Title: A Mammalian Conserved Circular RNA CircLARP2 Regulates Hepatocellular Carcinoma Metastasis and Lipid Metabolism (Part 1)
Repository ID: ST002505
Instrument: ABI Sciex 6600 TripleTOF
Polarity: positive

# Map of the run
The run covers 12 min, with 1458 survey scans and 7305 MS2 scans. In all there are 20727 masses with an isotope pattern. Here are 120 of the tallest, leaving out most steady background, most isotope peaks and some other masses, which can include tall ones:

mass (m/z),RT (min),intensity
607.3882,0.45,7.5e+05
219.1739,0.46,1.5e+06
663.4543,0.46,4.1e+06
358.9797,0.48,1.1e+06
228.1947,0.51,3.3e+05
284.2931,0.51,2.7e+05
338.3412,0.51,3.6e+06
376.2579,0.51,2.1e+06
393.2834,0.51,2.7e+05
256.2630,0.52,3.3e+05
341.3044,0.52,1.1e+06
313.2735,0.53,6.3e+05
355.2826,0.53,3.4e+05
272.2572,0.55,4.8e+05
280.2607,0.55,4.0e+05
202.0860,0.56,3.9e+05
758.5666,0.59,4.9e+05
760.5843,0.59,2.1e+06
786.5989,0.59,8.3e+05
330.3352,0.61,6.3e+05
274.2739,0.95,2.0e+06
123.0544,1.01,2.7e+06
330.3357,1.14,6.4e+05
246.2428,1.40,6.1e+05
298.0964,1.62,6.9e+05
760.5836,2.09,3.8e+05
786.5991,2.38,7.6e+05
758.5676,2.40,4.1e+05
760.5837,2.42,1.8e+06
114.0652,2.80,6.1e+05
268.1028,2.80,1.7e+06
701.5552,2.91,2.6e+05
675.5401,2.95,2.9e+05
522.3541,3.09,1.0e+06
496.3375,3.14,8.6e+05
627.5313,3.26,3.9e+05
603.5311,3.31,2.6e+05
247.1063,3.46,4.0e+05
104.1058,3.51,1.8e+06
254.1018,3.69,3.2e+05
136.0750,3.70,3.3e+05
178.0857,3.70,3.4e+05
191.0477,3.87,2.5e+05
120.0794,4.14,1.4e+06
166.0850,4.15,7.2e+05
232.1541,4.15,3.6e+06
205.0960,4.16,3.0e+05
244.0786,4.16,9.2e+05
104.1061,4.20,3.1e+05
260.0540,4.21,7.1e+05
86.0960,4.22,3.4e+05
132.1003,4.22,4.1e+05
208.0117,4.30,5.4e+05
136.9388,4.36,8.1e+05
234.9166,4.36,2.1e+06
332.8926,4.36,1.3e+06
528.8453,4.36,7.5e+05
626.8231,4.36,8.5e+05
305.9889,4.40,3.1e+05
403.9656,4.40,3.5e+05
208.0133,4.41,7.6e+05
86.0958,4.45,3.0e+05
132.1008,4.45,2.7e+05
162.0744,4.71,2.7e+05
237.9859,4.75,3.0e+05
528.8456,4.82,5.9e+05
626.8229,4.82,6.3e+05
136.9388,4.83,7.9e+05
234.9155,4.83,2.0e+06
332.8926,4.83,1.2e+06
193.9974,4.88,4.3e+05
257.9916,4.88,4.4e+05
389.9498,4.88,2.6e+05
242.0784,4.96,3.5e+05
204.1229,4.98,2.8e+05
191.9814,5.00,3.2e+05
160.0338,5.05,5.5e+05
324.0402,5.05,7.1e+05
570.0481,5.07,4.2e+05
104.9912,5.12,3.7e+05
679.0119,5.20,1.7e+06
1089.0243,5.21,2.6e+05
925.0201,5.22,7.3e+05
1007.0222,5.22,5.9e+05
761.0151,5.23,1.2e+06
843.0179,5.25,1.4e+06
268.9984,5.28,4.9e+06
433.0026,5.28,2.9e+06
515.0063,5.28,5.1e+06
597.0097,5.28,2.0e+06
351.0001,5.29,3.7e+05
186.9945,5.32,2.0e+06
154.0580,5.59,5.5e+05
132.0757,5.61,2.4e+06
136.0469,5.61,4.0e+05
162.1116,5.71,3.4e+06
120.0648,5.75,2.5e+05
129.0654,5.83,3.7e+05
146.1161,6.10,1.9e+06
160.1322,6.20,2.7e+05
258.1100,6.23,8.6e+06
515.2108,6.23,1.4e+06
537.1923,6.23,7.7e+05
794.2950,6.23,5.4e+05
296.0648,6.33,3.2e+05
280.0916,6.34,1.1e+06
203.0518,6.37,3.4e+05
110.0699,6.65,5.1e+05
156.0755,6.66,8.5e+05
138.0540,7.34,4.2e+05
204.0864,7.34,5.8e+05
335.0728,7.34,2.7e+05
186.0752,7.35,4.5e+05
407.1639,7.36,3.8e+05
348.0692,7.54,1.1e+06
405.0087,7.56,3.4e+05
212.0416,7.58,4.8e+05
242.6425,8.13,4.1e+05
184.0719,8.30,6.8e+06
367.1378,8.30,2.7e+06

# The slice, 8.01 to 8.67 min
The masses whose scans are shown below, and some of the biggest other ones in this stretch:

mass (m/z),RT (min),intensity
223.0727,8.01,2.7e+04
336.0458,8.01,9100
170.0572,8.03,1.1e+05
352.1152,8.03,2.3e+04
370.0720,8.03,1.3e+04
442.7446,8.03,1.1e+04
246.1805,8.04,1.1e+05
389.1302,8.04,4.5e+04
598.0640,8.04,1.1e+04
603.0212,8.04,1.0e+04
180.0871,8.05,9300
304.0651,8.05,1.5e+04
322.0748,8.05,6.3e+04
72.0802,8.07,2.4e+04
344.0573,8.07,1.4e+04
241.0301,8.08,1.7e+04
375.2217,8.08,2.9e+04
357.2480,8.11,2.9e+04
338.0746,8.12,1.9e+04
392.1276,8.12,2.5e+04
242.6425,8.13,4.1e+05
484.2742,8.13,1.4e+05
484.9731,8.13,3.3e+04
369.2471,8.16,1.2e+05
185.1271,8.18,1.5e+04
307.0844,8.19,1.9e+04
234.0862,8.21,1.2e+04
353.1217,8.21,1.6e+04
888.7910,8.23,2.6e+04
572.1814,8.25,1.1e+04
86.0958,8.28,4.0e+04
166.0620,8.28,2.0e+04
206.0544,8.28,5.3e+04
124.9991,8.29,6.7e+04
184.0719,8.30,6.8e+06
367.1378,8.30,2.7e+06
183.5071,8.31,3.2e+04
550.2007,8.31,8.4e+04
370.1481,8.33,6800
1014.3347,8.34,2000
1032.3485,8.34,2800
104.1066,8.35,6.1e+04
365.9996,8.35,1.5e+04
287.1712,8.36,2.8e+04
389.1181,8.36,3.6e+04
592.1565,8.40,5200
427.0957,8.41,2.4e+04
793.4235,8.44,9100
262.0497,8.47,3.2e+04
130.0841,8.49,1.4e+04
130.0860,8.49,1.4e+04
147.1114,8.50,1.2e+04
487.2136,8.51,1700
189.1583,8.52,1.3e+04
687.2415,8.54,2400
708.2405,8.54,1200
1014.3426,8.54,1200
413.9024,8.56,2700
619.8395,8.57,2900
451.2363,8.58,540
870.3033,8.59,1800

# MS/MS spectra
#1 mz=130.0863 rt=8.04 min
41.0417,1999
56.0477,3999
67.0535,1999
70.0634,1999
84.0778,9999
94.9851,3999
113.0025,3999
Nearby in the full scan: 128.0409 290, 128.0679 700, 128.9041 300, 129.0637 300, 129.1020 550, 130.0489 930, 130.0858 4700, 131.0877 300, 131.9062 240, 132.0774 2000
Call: Ion formula C6H12NO2+; adduct and structure open. Much of the strong signal is not assigned to this ion.

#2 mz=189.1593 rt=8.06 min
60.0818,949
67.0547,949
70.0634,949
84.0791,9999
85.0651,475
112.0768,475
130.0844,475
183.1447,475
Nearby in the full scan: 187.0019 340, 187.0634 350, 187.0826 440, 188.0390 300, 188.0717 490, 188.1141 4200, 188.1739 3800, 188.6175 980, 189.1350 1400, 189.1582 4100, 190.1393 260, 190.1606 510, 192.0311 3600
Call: Ion formula probably C9H21N2O2+. The call may need more than this one scan. Much of the strong signal is not assigned to this ion.

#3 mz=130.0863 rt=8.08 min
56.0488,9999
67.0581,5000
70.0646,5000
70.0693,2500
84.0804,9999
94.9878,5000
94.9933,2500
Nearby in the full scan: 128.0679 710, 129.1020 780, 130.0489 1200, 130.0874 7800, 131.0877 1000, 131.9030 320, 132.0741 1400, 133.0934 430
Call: Likely formula C6H11NO2 ([M+H]+, ion C6H12NO2+).
Ranked candidates for C6H11NO2 [M+H]+:
- 2-iminohexanoic acid, CCCCC(=N)C(=O)O, p=0.06
- 2-imino-3-methylpentanoic acid, CCC(C)C(=N)C(=O)O, p=0.05
- none of these, p=0.89
Peak formulas, by exact mass:
- 56.0488: C3H6N+ (C3H6O2 lost)
- 70.0646: C4H8N+ (C2H4O2 lost)
- 84.0804: C5H10N+ (CH2O2 lost)

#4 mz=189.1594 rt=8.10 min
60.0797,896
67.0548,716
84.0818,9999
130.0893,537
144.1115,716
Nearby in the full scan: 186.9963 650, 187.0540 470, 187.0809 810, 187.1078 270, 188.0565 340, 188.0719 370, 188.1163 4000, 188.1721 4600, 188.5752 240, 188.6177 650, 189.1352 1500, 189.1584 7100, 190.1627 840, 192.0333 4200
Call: Ion formula C9H21N2O2+; adduct and structure open. Class: Carboxylic acids and derivatives. A better scan would help confirm this.
Peak formulas, by exact mass:
- 60.0797: C3H10N+ (C6H11NO2 lost)
- 67.0548: C5H7+
- 84.0818: C5H10N+ (C4H11NO2 lost)

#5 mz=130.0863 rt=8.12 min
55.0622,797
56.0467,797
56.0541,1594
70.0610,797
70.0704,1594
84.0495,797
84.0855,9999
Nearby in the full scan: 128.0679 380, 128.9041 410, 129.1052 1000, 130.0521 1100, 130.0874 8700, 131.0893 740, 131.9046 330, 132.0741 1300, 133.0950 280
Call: Ion formula C6H12NO2+; adduct and structure open. A better scan would help confirm this. Much of the strong signal is not assigned to this ion.

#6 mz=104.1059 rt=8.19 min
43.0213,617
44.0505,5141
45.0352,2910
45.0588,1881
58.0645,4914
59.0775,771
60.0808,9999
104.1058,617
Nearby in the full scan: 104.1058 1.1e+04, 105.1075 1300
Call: Putatively Choline (C5H14NO, [M]+): C[N+](C)(C)CCO. Belongs to Organonitrogen compounds.
Peak formulas, by exact mass:
- 44.0505: C2H6N+ (C3H8O lost)
- 58.0645: C3H8N+ dimethyliminium
- 60.0808: C3H10N+ protonated trimethylamine
- 104.1058: precursor

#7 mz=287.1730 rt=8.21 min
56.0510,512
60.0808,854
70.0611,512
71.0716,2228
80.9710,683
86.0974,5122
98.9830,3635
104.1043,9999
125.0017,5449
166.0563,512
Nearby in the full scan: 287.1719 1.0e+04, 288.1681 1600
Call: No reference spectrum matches. Formula: undetermined. By mass alone: 86.0974 C5H12N+, 60.0808 C3H10N+.

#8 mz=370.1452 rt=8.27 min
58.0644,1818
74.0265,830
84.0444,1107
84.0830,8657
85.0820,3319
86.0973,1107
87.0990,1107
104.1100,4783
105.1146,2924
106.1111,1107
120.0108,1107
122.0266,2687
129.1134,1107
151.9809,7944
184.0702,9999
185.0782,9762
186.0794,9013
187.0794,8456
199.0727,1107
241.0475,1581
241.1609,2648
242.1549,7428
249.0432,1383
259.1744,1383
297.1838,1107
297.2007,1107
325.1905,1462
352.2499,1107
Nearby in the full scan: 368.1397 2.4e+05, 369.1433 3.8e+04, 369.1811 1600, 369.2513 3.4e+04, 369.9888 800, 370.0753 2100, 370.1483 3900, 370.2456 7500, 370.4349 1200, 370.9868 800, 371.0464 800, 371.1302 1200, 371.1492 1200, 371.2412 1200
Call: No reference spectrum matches. Formula: undetermined. By mass alone: 105.1146 C3H13N4+, 86.0973 C5H12N+, 84.0444 C4H6NO+, 58.0644 C3H8N+. The spectrum may be mixed.

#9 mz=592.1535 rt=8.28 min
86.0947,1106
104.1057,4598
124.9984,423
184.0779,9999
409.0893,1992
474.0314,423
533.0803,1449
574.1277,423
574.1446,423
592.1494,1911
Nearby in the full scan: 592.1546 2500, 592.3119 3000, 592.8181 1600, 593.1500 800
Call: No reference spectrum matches. Formula: undetermined. By mass alone: 104.1057 C5H14NO+. The spectrum may be mixed.

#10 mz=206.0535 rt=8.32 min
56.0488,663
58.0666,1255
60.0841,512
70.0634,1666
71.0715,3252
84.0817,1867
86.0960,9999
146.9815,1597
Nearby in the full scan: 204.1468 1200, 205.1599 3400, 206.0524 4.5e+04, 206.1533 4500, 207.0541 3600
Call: Tentatively Phosphocholine, C[N+](C)(C)CCOP(=O)([O-])O (C5H14NO4P, [M+Na]+). Class: Organic phosphoric acids and derivatives.
Ranked candidates for C5H14NO4P [M+Na]+:
- Phosphocholine, C[N+](C)(C)CCOP(=O)([O-])O, p=0.60
- none of these, p=0.40
Peak formulas, by exact mass:
- 56.0488: C3H6N+
- 84.0817: C5H10N+
- 86.0960: C5H12N+ (H2NaO4P lost)
- 146.9815: C2H5NaO4P+ (C3H9N lost)

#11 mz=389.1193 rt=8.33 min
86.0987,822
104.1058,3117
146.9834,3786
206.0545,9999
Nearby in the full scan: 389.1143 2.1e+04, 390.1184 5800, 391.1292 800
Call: Appears at about the same time as scan 10, and the two masses fit one molecule, C5H14NO4P, as [M+Na]+ there and [2M+Na]+ here. Tentatively Phosphocholine, C[N+](C)(C)CCOP(=O)([O-])O (C5H14NO4P, [2M+Na]+). Class: Organic phosphoric acids and derivatives. This ion alone may not settle the call.
Peak formulas, by exact mass:
- 104.1058: C5H14NO+
- 206.0545: C5H14NNaO4P+ (C5H14NO4P lost)

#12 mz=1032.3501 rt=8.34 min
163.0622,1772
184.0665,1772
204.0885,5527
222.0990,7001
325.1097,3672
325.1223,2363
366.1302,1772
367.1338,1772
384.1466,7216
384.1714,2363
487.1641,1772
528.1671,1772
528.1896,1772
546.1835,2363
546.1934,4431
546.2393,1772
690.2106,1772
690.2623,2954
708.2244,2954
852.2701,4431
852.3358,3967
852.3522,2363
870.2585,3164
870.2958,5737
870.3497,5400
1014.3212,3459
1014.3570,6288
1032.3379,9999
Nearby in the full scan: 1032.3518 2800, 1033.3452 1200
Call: Ion formula probably C38H66NO31+. A better scan would help confirm this.
Peak formulas, by exact mass:
- 325.1223: C23H17O2+
- 367.1338: C25H19O3+
- 690.2106: C25H40NO21+
- 690.2623: C23H48NO22+
- 852.2701: C35H50NO23+
- 852.3358: C33H58NO24+ (C5H8O7 lost)
- 870.2585: C27H52NO30+ (C11H14O lost)
- 870.2958: C28H56NO29+ (C10H10O2 lost)
- 870.3497: C33H60NO25+ (C5H6O6 lost)
- 1014.3570: C38H64NO30+ (H2O lost)

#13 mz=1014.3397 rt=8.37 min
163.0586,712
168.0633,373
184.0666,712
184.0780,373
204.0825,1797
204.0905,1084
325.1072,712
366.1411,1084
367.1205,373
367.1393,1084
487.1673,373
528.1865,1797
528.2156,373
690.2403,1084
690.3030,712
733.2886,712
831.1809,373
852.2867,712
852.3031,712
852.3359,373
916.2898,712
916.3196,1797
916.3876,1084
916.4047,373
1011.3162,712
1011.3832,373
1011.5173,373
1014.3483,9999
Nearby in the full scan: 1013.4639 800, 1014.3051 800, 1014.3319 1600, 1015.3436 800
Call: Ion formula probably C38H64NO30+. A better scan would help confirm this.
Peak formulas, by exact mass:
- 163.0586: C6H11O5+
- 325.1072: C19H17O5+
- 366.1411: C14H24NO10+
- 367.1205: C14H23O11+
- 367.1393: C18H23O8+
- 690.2403: C26H44NO20+
- 690.3030: C24H52NO21+
- 831.1809: C27H43O29+ (C11H21NO lost)
- 852.3031: C32H54NO25+ (C6H10O5 lost)
- 852.3359: C33H58NO24+ (C5H6O6 lost)
- 916.2898: C36H54NO26+
- 1014.3483: precursor

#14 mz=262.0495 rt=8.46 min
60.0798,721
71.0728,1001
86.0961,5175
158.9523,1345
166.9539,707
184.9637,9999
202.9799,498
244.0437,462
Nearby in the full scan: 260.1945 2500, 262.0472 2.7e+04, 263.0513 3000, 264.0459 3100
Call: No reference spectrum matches. Tentative formulas, best first: C8H12N3O5S+, score 0.10. By mass alone: 86.0961 C5H12N+, 60.0798 C3H10N+.

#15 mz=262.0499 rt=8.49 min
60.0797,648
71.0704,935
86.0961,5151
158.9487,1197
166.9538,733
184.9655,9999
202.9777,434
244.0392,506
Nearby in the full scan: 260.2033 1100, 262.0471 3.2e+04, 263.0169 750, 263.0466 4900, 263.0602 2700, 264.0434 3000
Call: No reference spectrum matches. Formula: undetermined. By mass alone: 60.0797 C3H10N+.

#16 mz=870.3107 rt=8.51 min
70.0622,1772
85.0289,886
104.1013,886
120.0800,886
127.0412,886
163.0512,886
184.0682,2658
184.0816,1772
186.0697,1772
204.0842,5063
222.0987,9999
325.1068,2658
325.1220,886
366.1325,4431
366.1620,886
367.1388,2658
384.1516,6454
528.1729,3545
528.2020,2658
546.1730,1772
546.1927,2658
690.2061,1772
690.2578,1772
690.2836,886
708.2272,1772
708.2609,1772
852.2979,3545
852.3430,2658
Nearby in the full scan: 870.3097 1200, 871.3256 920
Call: Ion formula probably C32H56NO26+.
Ranked candidates for C32H55NO26 [M+H]+:
- CC(=O)NC1C(OC2C(O)C(CO)OC(OC3C(CO)OC(OC4C(CO)OC(O)C(O)C4O)C(O)C3O)C2O)OC(CO)C(O)C1OC1OC(CO)C(O)C(O)C1O, p=0.15
- CC(=O)NC1C(O)OC(CO)C(O)C1OC1OC(CO)C(O)C(O)C1OC1OC(CO)C(O)C(O)C1OC1OC(CO)C(O)C(O)C1OC1OC(CO)C(O)C(O)C1O, p=0.04
- none of these, p=0.81
Peak formulas, by exact mass:
- 85.0289: C4H5O2+
- 120.0800: C8H10N+
- 184.0816: C5H14NO6+
- 222.0987: C8H16NO6+
- 325.1068: C19H17O5+
- 325.1220: C23H17O2+
- 366.1325: C21H20NO5+
- 367.1388: C18H23O8+
- 384.1516: C14H26NO11+
- 528.1729: C16H34NO18+
- 690.2061: C25H40NO21+ (C7H16O5 lost)
- 690.2578: C30H44NO17+
- 690.2836: C27H48NO19+ (C5H8O7 lost)
- 708.2272: C29H42NO19+
- 852.2979: C32H54NO25+ (H2O lost)

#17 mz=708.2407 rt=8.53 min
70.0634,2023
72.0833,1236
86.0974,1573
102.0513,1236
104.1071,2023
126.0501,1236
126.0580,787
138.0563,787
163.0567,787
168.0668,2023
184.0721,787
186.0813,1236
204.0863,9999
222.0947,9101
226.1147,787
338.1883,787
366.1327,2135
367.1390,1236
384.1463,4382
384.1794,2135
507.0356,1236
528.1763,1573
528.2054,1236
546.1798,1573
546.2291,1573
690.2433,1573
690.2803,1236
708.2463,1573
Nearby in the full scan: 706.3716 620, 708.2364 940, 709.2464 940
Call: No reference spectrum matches. Formula: undetermined. Neutral losses: C6H12O6 to 528.1763. By mass alone: 104.1071 C5H14NO+, 86.0974 C5H12N+.

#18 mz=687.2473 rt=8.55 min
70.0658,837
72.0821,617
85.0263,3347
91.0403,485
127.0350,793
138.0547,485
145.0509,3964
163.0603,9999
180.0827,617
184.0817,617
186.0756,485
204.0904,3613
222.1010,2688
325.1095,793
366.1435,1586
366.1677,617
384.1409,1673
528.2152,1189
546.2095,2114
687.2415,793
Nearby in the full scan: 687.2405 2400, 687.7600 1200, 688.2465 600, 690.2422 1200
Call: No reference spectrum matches. Formula: undetermined. By mass alone: 72.0821 C4H10N+, 70.0658 C4H8N+.

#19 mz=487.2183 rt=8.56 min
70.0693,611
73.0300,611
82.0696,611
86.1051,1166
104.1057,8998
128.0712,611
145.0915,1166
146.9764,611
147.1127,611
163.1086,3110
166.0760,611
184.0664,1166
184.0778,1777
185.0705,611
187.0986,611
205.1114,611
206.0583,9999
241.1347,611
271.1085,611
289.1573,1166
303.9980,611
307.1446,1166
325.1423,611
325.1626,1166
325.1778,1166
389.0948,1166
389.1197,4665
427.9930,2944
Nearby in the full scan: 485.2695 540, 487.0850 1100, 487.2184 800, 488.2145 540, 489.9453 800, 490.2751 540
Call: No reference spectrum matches. Formula: undetermined. By mass alone: 128.0712 C6H10NO2+, 104.1057 C5H14NO+. The spectrum may be mixed.

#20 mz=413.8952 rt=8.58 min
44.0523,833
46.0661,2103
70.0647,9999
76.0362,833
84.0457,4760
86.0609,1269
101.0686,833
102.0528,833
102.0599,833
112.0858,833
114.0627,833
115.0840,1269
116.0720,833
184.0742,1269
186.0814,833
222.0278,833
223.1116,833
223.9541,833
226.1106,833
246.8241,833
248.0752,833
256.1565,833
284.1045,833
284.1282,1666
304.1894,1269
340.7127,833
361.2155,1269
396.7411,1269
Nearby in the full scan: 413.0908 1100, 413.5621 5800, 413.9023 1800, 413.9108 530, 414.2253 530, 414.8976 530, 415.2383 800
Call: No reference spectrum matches. Formula: undetermined. By mass alone: 86.0609 C4H8NO+, 70.0647 C4H8N+, 46.0661 C2H8N+.

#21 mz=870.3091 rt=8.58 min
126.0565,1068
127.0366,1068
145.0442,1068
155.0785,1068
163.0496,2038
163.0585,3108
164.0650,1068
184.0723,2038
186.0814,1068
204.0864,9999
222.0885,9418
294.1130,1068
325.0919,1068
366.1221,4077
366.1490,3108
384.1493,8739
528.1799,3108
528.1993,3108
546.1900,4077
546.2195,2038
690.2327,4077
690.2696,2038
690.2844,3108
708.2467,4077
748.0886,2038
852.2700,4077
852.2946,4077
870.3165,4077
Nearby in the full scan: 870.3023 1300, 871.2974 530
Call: Likely formula C32H55NO26 ([M+H]+, ion C32H56NO26+). Class: Organooxygen compounds.
Ranked candidates for C32H55NO26 [M+H]+:
- CC(=O)NC1C(OC2C(O)C(CO)OC(OC3C(CO)OC(O)C(O)C3O)C2O)OC(COC2OC(CO)C(OC3OC(CO)C(O)C(O)C3O)C(O)C2O)C(O)C1O, p=0.09
- CC(=O)NC1C(OCC2OC(OC3C(OC4C(O)OC(CO)C(O)C4O)OC(CO)C(O)C3O)C(O)C(O)C2O)OC(COC2OC(CO)C(O)C(O)C2O)C(O)C1O, p=0.05
- none of these, p=0.86
Peak formulas, by exact mass:
- 163.0585: C6H11O5+
- 204.0864: C8H14NO5+
- 294.1130: C18H16NO3+
- 325.0919: C15H17O8+
- 366.1221: C10H24NO13+
- 366.1490: C25H20NO2+
- 384.1493: C14H26NO11+
- 528.1799: C16H34NO18+
- 546.1900: C16H36NO19+
- 690.2327: C22H44NO23+ (C10H12O3 lost)
- 690.2696: C23H48NO22+ (C9H8O4 lost)
- 690.2844: C27H48NO19+ (C5H8O7 lost)
- 852.2946: C32H54NO25+ (H2O lost)
- 870.3165: precursor

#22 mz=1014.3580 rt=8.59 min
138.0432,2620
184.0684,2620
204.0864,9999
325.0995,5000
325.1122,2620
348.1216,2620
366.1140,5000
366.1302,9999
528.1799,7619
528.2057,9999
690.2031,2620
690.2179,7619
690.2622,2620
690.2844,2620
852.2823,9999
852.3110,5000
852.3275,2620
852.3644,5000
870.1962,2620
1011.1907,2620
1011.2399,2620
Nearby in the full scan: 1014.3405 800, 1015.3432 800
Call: Ion formula probably C38H64NO30+. A better scan would help confirm this.
Peak formulas, by exact mass:
- 204.0864: C8H14NO5+
- 325.1122: C12H21O10+
- 348.1216: C21H18NO4+
- 366.1140: C24H16NO3+
- 690.2031: C25H40NO21+
- 690.2622: C23H48NO22+
- 690.2844: C27H48NO19+
- 852.3275: C33H58NO24+ (C5H6O6 lost)
- 852.3644: C34H62NO23+ (C4H2O7 lost)
- 870.1962: C29H44NO29+ (C9H20O lost)

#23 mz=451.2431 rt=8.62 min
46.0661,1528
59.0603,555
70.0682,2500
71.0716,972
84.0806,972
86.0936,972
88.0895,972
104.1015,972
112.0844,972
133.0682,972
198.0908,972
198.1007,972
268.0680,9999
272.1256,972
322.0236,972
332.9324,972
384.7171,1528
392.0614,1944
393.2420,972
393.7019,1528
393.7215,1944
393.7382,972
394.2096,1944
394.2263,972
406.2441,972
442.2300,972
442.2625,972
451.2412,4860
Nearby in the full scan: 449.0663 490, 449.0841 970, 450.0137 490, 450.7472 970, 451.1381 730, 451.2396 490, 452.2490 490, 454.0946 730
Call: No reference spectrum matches. Formula: undetermined. By mass alone: 84.0806 C5H10N+, 59.0603 C2H7N2+, 46.0661 C2H8N+. The spectrum may be mixed.

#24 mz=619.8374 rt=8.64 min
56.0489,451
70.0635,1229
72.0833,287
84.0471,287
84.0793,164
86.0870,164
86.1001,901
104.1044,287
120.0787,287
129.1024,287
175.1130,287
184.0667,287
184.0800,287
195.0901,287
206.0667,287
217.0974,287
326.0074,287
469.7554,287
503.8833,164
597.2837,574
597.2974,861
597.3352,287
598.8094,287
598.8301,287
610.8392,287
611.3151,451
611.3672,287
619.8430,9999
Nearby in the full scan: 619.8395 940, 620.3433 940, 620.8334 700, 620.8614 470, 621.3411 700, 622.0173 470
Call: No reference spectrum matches. Formula: undetermined. By mass alone: 84.0793 C5H10N+, 56.0489 C3H6N+.

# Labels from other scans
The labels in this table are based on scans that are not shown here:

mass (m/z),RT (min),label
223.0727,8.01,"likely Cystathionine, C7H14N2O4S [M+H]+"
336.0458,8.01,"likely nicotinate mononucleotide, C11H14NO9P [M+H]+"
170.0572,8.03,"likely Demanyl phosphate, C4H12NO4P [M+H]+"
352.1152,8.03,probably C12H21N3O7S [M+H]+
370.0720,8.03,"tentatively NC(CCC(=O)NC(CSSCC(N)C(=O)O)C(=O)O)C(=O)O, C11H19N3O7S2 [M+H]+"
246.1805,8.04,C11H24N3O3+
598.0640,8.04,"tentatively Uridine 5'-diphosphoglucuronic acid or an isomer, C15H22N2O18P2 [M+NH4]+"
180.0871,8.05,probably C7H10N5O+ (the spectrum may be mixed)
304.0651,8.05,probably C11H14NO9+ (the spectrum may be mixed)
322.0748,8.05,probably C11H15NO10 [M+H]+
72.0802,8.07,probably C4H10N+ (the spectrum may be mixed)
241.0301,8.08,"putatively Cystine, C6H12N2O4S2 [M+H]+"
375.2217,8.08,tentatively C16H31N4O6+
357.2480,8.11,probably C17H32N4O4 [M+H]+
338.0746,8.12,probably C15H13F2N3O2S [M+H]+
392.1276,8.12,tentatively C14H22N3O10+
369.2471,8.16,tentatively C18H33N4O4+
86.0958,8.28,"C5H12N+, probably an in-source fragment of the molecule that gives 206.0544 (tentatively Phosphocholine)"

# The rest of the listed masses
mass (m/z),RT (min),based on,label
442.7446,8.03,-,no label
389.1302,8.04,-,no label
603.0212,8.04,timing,probably [M+Na]+ of the molecule that gives 598.0640 (tentatively Uridine 5'-diphosphoglucuronic acid or an isomer)
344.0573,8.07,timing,probably [M+Na]+ of the molecule that gives 322.0748 (C11H15NO10)
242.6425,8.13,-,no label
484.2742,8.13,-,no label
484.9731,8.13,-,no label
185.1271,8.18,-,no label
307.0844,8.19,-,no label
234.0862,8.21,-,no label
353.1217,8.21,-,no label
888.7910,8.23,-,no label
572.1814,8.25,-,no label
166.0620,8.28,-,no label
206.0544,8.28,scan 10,"tentatively Phosphocholine, C5H14NO4P [M+Na]+"
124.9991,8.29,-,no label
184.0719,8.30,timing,probably [M+H]+ of the molecule that gives 206.0544 (tentatively Phosphocholine)
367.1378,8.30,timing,probably [2M+H]+ of the molecule that gives 206.0544 (tentatively Phosphocholine)
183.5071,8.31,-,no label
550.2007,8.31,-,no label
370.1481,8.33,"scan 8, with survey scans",probably an isotope peak of 367.1378
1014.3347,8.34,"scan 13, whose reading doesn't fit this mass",no label
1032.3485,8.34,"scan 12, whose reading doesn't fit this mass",no label
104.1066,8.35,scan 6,"putatively Choline, C5H14NO [M]+"
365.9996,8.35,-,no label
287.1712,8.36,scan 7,no label
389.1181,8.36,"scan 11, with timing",probably [2M+Na]+ of the molecule that gives 206.0544 (tentatively Phosphocholine)
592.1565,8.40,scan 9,no label
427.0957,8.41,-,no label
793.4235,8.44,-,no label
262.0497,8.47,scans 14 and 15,no label
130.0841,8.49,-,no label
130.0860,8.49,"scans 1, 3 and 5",probably C6H11NO2 [M+H]+
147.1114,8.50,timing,probably [M+NH4]+ of the molecule that gives 130.0860 (C6H11NO2)
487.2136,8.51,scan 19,no label
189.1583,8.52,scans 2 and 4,tentatively C9H21N2O2+ (the spectrum may be mixed)
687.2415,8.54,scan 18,no label
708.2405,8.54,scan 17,no label
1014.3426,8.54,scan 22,tentatively C38H64NO30+
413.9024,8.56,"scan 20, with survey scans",probably an isotope peak of 413.5636
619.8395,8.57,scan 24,no label
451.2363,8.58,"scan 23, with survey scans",probably an isotope peak of 450.7342
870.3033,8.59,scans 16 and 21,probably C32H55NO26 [M+H]+

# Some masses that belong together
- At 8.04 min, 2 masses probably come from one molecule, tentatively Uridine 5'-diphosphoglucuronic acid or an isomer (C15H22N2O18P2): 598.0640 [M+NH4]+ and 603.0212 [M+Na]+.
- At 8.05 min, 2 masses probably come from one molecule, C11H15NO10: 322.0748 [M+H]+ and 344.0573 [M+Na]+.
- At 8.28 min, 5 masses probably come from one molecule, tentatively Phosphocholine (C5H14NO4P): 206.0544 [M+Na]+, 184.0719 [M+H]+, 367.1378 [2M+H]+, 389.1181 [2M+Na]+ and 86.0958 fragment.
- At 8.49 min, 2 masses probably come from one molecule, C6H11NO2: 130.0860 [M+H]+ and 147.1114 [M+NH4]+.